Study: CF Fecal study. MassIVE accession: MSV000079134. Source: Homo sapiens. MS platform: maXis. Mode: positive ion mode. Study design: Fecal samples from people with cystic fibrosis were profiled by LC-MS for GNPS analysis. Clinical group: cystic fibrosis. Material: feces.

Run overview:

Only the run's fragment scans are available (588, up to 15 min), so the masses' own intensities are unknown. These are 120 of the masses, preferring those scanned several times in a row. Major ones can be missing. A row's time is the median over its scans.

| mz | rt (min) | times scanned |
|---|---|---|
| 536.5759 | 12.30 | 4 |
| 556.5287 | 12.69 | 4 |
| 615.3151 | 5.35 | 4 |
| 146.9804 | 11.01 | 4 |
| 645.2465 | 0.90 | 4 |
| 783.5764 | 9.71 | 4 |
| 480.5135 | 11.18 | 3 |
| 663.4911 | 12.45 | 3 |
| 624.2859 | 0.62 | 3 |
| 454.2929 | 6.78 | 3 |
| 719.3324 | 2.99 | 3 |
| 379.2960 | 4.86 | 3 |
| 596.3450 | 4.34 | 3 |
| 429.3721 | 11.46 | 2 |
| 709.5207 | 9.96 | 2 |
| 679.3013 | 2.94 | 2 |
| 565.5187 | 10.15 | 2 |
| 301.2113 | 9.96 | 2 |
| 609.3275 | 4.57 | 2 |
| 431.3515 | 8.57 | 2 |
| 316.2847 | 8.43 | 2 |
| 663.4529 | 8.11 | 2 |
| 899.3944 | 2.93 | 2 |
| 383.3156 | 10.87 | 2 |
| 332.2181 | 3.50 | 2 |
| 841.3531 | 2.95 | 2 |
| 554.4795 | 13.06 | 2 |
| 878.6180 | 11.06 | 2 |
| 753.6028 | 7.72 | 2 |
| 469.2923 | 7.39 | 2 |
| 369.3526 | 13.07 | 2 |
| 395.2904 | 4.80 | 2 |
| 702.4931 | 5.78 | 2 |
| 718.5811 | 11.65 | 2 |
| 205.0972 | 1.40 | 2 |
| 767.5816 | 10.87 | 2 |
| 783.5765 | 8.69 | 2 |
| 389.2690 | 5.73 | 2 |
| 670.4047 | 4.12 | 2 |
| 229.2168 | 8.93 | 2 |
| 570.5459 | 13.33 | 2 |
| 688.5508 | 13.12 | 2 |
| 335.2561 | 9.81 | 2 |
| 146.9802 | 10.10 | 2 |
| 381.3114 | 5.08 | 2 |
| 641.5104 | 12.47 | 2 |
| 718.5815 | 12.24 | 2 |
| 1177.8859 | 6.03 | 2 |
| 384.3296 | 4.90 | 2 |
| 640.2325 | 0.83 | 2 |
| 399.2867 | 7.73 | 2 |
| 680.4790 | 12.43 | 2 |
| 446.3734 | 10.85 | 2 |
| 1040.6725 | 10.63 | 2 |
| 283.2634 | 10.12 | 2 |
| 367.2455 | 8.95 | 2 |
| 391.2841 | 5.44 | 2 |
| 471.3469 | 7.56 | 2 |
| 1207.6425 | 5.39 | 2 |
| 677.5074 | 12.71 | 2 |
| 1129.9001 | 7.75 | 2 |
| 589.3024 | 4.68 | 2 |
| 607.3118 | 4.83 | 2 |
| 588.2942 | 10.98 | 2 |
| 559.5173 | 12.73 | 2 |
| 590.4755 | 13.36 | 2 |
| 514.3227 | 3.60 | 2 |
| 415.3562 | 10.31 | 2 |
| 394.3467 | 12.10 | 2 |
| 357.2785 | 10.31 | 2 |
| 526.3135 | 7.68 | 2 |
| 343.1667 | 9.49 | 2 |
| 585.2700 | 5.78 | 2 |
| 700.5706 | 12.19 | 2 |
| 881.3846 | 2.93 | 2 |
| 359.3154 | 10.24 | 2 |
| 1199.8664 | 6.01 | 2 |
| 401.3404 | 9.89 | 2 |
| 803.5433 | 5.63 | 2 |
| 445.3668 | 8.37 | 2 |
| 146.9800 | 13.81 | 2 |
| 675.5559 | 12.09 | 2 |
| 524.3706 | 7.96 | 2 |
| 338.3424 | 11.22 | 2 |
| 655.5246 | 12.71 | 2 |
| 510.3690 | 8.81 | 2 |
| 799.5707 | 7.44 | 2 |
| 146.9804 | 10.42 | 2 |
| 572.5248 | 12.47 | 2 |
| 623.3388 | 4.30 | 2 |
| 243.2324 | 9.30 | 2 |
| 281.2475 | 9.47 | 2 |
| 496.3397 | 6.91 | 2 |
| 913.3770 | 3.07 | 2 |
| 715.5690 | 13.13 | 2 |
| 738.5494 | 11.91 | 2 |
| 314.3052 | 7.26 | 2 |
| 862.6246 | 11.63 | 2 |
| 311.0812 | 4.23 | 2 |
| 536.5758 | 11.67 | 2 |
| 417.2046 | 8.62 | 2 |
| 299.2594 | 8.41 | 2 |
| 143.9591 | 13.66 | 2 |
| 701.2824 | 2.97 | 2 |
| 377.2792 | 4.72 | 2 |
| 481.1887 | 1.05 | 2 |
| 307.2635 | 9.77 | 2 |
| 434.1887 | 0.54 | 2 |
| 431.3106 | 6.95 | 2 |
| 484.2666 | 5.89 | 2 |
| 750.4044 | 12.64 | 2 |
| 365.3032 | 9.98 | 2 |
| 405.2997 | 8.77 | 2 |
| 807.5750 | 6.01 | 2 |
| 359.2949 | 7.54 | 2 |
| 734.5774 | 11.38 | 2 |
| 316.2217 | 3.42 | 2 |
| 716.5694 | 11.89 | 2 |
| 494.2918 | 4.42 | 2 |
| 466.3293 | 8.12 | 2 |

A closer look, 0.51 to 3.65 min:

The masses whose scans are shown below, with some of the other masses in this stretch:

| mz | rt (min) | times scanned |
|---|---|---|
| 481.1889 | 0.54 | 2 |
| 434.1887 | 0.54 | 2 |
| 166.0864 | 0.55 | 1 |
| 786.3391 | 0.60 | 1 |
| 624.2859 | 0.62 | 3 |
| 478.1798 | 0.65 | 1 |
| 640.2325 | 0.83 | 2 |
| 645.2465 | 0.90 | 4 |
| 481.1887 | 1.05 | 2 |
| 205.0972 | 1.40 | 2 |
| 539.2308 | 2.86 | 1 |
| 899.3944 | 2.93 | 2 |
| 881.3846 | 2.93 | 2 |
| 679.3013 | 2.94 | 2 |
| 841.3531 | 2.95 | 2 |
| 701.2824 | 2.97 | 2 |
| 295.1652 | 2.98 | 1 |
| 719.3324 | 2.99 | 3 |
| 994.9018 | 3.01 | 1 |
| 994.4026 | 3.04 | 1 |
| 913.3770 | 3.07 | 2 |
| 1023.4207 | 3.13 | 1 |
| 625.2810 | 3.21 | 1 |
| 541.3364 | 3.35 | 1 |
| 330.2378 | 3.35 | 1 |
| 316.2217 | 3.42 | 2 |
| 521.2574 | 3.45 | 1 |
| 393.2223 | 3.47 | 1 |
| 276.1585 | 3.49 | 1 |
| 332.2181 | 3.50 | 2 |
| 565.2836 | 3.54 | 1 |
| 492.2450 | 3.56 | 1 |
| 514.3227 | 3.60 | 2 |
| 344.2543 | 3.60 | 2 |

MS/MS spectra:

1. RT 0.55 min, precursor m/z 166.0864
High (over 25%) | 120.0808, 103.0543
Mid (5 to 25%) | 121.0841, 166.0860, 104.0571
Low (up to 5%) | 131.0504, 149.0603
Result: Composition C9H12NO2+; not identified further. Confidence 1.00. Class: Carboxylic acids and derivatives.
Annotated peaks:
  166.0860 = precursor
  120.0808 = C8H10N+ (CH2O2 lost)
  103.0543 = C8H7+ (CH5NO2 lost)

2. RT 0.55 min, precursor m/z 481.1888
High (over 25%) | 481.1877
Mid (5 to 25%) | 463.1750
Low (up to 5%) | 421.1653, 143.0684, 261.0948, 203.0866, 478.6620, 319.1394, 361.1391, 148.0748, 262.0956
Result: Formula candidates: C23H28F3N4O2S+, score 0.09.

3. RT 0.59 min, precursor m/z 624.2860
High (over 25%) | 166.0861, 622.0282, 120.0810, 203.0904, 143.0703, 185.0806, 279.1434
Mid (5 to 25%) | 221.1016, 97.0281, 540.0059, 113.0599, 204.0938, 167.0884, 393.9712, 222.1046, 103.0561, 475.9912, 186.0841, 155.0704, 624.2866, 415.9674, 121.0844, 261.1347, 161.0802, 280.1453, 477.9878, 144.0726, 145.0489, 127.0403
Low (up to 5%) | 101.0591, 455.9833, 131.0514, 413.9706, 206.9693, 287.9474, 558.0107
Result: Low-mass fragments fit 155.0704 C8H11O3+, 143.0703 C7H11O3+, 120.0810 C8H10N+, 113.0599 C6H9O2+.

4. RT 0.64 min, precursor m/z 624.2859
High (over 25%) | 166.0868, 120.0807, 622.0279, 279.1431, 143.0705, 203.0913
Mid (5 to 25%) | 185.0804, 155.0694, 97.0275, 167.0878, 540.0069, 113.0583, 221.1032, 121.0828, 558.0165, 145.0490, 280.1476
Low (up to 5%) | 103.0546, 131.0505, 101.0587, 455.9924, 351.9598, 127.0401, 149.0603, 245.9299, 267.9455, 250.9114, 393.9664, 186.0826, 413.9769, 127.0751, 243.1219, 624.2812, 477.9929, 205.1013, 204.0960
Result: Low-mass fragments fit 143.0705 C7H11O3+, 120.0807 C8H10N+.

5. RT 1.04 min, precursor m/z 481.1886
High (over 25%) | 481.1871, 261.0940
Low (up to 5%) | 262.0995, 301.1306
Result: C18H34NaO13+; most likely C18H34O13 as [M+Na]+. No structure assigned. This scan alone may not settle the call. Confidence 0.87.
Annotated peaks:
  481.1871 = precursor
  261.0940 = C9H18NaO7+

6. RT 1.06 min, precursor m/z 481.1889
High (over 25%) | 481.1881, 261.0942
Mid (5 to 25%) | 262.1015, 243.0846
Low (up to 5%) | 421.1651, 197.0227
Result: C18H34NaO13+; most likely C18H34O13 as [M+Na]+. No structure assigned. Confidence 0.93.
Annotated peaks:
  481.1881 = precursor
  261.0942 = C9H18NaO7+
  243.0846 = C9H16NaO6+

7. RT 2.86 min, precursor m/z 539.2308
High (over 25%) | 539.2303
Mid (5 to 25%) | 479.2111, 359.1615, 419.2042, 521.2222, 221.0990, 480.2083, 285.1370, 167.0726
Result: Best formula C26H28F2N8O3 as [M+H]+; not identified further.
Annotated peaks:
  539.2303 = precursor
  521.2222 = C26H27F2N8O2+ (H2O lost)
  480.2083 = C25H26F2N6O2+•
  479.2111 = C24H25F2N8O+ (C2H4O2 lost)
  221.0990 = C10H15F2O3+
  167.0726 = C7H8FN4+

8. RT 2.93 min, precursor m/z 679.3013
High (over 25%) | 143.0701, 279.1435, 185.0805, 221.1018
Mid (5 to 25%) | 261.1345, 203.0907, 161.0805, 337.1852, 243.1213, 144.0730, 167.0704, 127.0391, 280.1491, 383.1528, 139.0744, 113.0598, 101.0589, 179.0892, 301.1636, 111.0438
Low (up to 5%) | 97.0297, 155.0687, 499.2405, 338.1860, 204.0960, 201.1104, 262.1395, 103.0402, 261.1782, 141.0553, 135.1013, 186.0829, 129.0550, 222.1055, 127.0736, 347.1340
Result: Low-mass fragments fit 127.0391 C6H7O3+, 113.0598 C6H9O2+.

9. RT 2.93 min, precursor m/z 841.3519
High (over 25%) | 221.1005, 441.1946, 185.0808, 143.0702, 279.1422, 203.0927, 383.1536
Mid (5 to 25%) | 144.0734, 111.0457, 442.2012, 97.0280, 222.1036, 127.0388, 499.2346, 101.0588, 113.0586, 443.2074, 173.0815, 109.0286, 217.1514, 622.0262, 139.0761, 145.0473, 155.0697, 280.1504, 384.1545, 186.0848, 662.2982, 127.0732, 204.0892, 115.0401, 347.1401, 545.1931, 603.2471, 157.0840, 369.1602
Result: C33H61O24+; most likely C33H60O24 as [M+H]+. No structure assigned. This scan alone may not settle the call. Confidence 0.72.
Annotated peaks:
  603.2471 = C24H43O17+
  545.1931 = C17H37O19+
  441.1946 = C18H33O12+
  383.1536 = C15H27O11+
  279.1422 = C12H23O7+
  185.0808 = C9H13O4+
  173.0815 = C8H13O4+
  155.0697 = C8H11O3+
  143.0702 = C7H11O3+
  139.0761 = C8H11O2+
  127.0388 = C6H7O3+
  109.0286 = C6H5O2+
  101.0588 = C5H9O2+
  97.0280 = C5H5O2+

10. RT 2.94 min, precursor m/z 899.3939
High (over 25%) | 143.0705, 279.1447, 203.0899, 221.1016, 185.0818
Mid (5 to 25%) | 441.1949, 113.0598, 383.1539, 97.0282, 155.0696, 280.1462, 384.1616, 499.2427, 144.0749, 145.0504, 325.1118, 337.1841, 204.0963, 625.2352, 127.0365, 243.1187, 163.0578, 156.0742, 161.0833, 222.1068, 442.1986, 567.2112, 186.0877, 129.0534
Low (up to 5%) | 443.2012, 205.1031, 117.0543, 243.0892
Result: Low-mass fragments fit 143.0705 C7H11O3+, 113.0598 C6H9O2+.

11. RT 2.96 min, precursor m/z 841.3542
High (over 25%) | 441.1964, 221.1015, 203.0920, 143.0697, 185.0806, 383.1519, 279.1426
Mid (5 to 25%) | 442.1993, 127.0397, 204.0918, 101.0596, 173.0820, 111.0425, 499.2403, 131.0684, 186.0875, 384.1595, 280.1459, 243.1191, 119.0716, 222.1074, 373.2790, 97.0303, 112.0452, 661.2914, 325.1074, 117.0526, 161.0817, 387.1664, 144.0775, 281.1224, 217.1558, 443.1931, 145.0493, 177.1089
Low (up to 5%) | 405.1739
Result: C33H61O24+; most likely C33H60O24 as [M+H]+. No structure assigned. Confidence 0.75.
Annotated peaks:
  661.2914 = C27H49O18+
  499.2403 = C21H39O13+
  443.1931 = C21H31O10+
  441.1964 = C18H33O12+
  405.1739 = C18H29O10+
  387.1664 = C18H27O9+
  325.1074 = C19H17O5+
  281.1224 = C11H21O8+
  279.1426 = C12H23O7+
  221.1015 = C9H17O6+
  203.0920 = C9H15O5+
  185.0806 = C9H13O4+
  161.0817 = C7H13O4+
  145.0493 = C6H9O4+
  143.0697 = C7H11O3+
  127.0397 = C6H7O3+
  101.0596 = C5H9O2+

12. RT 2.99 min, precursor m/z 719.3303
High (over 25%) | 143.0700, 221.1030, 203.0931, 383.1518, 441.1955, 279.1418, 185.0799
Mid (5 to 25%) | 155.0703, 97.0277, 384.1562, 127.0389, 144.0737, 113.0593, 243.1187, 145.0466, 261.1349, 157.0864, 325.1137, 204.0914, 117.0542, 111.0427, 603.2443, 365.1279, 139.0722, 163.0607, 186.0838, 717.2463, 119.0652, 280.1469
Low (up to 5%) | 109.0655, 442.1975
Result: Low-mass fragments fit 157.0864 C8H13O3+, 155.0703 C8H11O3+, 117.0542 C5H9O3+.

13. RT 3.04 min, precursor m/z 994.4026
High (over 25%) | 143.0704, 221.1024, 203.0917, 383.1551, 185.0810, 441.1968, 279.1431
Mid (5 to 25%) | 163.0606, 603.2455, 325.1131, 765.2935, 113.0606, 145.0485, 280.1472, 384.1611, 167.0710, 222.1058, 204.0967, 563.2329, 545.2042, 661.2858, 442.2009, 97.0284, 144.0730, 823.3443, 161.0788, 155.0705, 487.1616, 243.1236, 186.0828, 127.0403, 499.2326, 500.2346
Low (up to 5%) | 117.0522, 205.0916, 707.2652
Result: Low-mass fragments fit 167.0710 C9H11O3+, 155.0705 C8H11O3+, 143.0704 C7H11O3+, 113.0606 C6H9O2+.

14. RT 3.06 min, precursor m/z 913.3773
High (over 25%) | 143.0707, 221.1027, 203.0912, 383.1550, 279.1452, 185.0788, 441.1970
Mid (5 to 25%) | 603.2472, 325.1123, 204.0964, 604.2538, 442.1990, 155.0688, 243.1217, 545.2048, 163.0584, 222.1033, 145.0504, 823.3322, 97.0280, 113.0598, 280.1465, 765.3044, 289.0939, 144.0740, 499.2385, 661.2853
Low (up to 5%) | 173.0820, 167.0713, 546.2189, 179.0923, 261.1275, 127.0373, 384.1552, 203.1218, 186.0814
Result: Low-mass fragments fit 143.0707 C7H11O3+, 113.0598 C6H9O2+.

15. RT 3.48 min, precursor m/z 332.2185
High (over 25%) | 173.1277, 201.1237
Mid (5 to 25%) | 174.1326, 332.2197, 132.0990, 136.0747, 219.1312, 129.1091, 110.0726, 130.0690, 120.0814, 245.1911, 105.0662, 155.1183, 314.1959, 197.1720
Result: C15H30N3O5+; most likely C15H29N3O5 as [M+H]+. No structure assigned. Confidence 0.93. Class: Carboxylic acids and derivatives. This scan alone may not settle the call.
Annotated peaks:
  332.2197 = precursor
  201.1237 = C9H17N2O3+
  173.1277 = C8H17N2O2+
  155.1183 = C8H15N2O+
  136.0747 = C8H10NO+
  120.0814 = C8H10N+
  105.0662 = C3H9N2O2+

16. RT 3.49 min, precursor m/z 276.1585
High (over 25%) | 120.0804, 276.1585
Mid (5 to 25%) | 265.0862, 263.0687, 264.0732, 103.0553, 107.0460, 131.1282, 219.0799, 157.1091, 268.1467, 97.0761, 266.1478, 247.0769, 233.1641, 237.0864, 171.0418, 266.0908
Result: Low-mass fragments fit 131.1282 C5H15N4+, 120.0804 C8H10N+, 97.0761 C5H9N2+.

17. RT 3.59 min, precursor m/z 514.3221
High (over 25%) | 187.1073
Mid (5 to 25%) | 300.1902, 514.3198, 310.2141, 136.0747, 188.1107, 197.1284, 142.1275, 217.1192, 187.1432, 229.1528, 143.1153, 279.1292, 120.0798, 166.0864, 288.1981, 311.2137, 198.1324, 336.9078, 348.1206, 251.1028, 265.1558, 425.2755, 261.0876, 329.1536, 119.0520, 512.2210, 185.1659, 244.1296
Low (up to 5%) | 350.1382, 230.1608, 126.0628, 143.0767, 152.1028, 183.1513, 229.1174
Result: C24H44N5O7+; most likely C24H43N5O7 as [M+H]+. No structure assigned. This scan alone may not settle the call. Confidence 0.74.
Annotated peaks:
  514.3198 = precursor
  425.2755 = C21H37N4O5+ (C3H7NO2 lost)
  300.1902 = C14H26N3O4+
  279.1292 = C9H19N4O6+
  265.1558 = C14H21N2O3+
  261.0876 = C13H13N2O4+
  251.1028 = C12H15N2O4+
  244.1296 = C10H18N3O4+
  230.1608 = C9H20N5O2+
  229.1174 = C10H17N2O4+
  217.1192 = C9H17N2O4+
  197.1284 = C10H17N2O2+
  187.1432 = C9H19N2O2+
  187.1073 = C8H15N2O3+
  166.0864 = C9H12NO2+
  152.1028 = C4H14N3O3+
  136.0747 = C8H10NO+
  120.0798 = C8H10N+

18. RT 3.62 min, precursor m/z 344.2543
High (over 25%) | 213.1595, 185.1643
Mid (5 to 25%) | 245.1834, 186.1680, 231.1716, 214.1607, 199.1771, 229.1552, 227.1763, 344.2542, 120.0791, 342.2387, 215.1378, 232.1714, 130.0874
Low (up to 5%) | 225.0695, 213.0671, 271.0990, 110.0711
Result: [M+H]+ of C17H33N3O4; a weak lead is Ile-Val-Leu, CCC(C)C(N)C(=O)NC(C(=O)NC(CC(C)C)C(=O)O)C(C)C or something close to it. Confidence 0.50. Class: Polypeptides.
Annotated peaks:
  344.2542 = precursor
  231.1716 = C14H21N3+•
  229.1552 = C11H21N2O3+
  227.1763 = C12H23N2O2+
  215.1378 = C10H19N2O3+
  213.1595 = C11H21N2O2+
  185.1643 = C10H21N2O+
  110.0711 = C5H8N3+

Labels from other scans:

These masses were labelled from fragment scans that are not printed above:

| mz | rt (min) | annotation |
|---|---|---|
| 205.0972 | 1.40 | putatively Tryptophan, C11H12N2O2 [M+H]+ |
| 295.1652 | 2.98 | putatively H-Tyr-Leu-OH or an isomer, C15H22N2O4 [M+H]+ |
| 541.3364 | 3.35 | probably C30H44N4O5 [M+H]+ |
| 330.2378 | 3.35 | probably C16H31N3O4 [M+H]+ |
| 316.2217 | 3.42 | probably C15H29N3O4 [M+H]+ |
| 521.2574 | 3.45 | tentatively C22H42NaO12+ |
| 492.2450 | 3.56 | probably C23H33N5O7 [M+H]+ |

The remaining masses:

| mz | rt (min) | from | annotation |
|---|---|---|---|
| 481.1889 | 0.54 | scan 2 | no label |
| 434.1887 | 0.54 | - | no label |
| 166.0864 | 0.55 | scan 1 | C9H12NO2+ |
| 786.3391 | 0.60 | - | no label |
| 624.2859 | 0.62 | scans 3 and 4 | no label |
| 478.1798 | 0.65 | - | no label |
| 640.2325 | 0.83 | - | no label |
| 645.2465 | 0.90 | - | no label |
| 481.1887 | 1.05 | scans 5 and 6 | probably C18H34O13 [M+Na]+ |
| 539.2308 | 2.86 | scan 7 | probably C26H28F2N8O3 [M+H]+ |
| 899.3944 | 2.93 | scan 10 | no label |
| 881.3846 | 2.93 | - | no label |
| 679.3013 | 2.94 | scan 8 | no label |
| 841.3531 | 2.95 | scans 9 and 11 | probably C33H60O24 [M+H]+ |
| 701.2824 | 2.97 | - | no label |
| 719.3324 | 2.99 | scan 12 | no label |
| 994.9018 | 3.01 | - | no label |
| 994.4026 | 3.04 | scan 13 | no label |
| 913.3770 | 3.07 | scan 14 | no label |
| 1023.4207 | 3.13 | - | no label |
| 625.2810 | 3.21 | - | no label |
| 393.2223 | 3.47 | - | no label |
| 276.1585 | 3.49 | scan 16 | no label |
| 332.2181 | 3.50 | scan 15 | probably C15H29N3O5 [M+H]+ |
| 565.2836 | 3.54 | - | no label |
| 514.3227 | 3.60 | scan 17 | probably C24H43N5O7 [M+H]+ |
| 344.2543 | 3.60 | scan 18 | tentatively Ile-Val-Leu or an isomer, C17H33N3O4 [M+H]+ |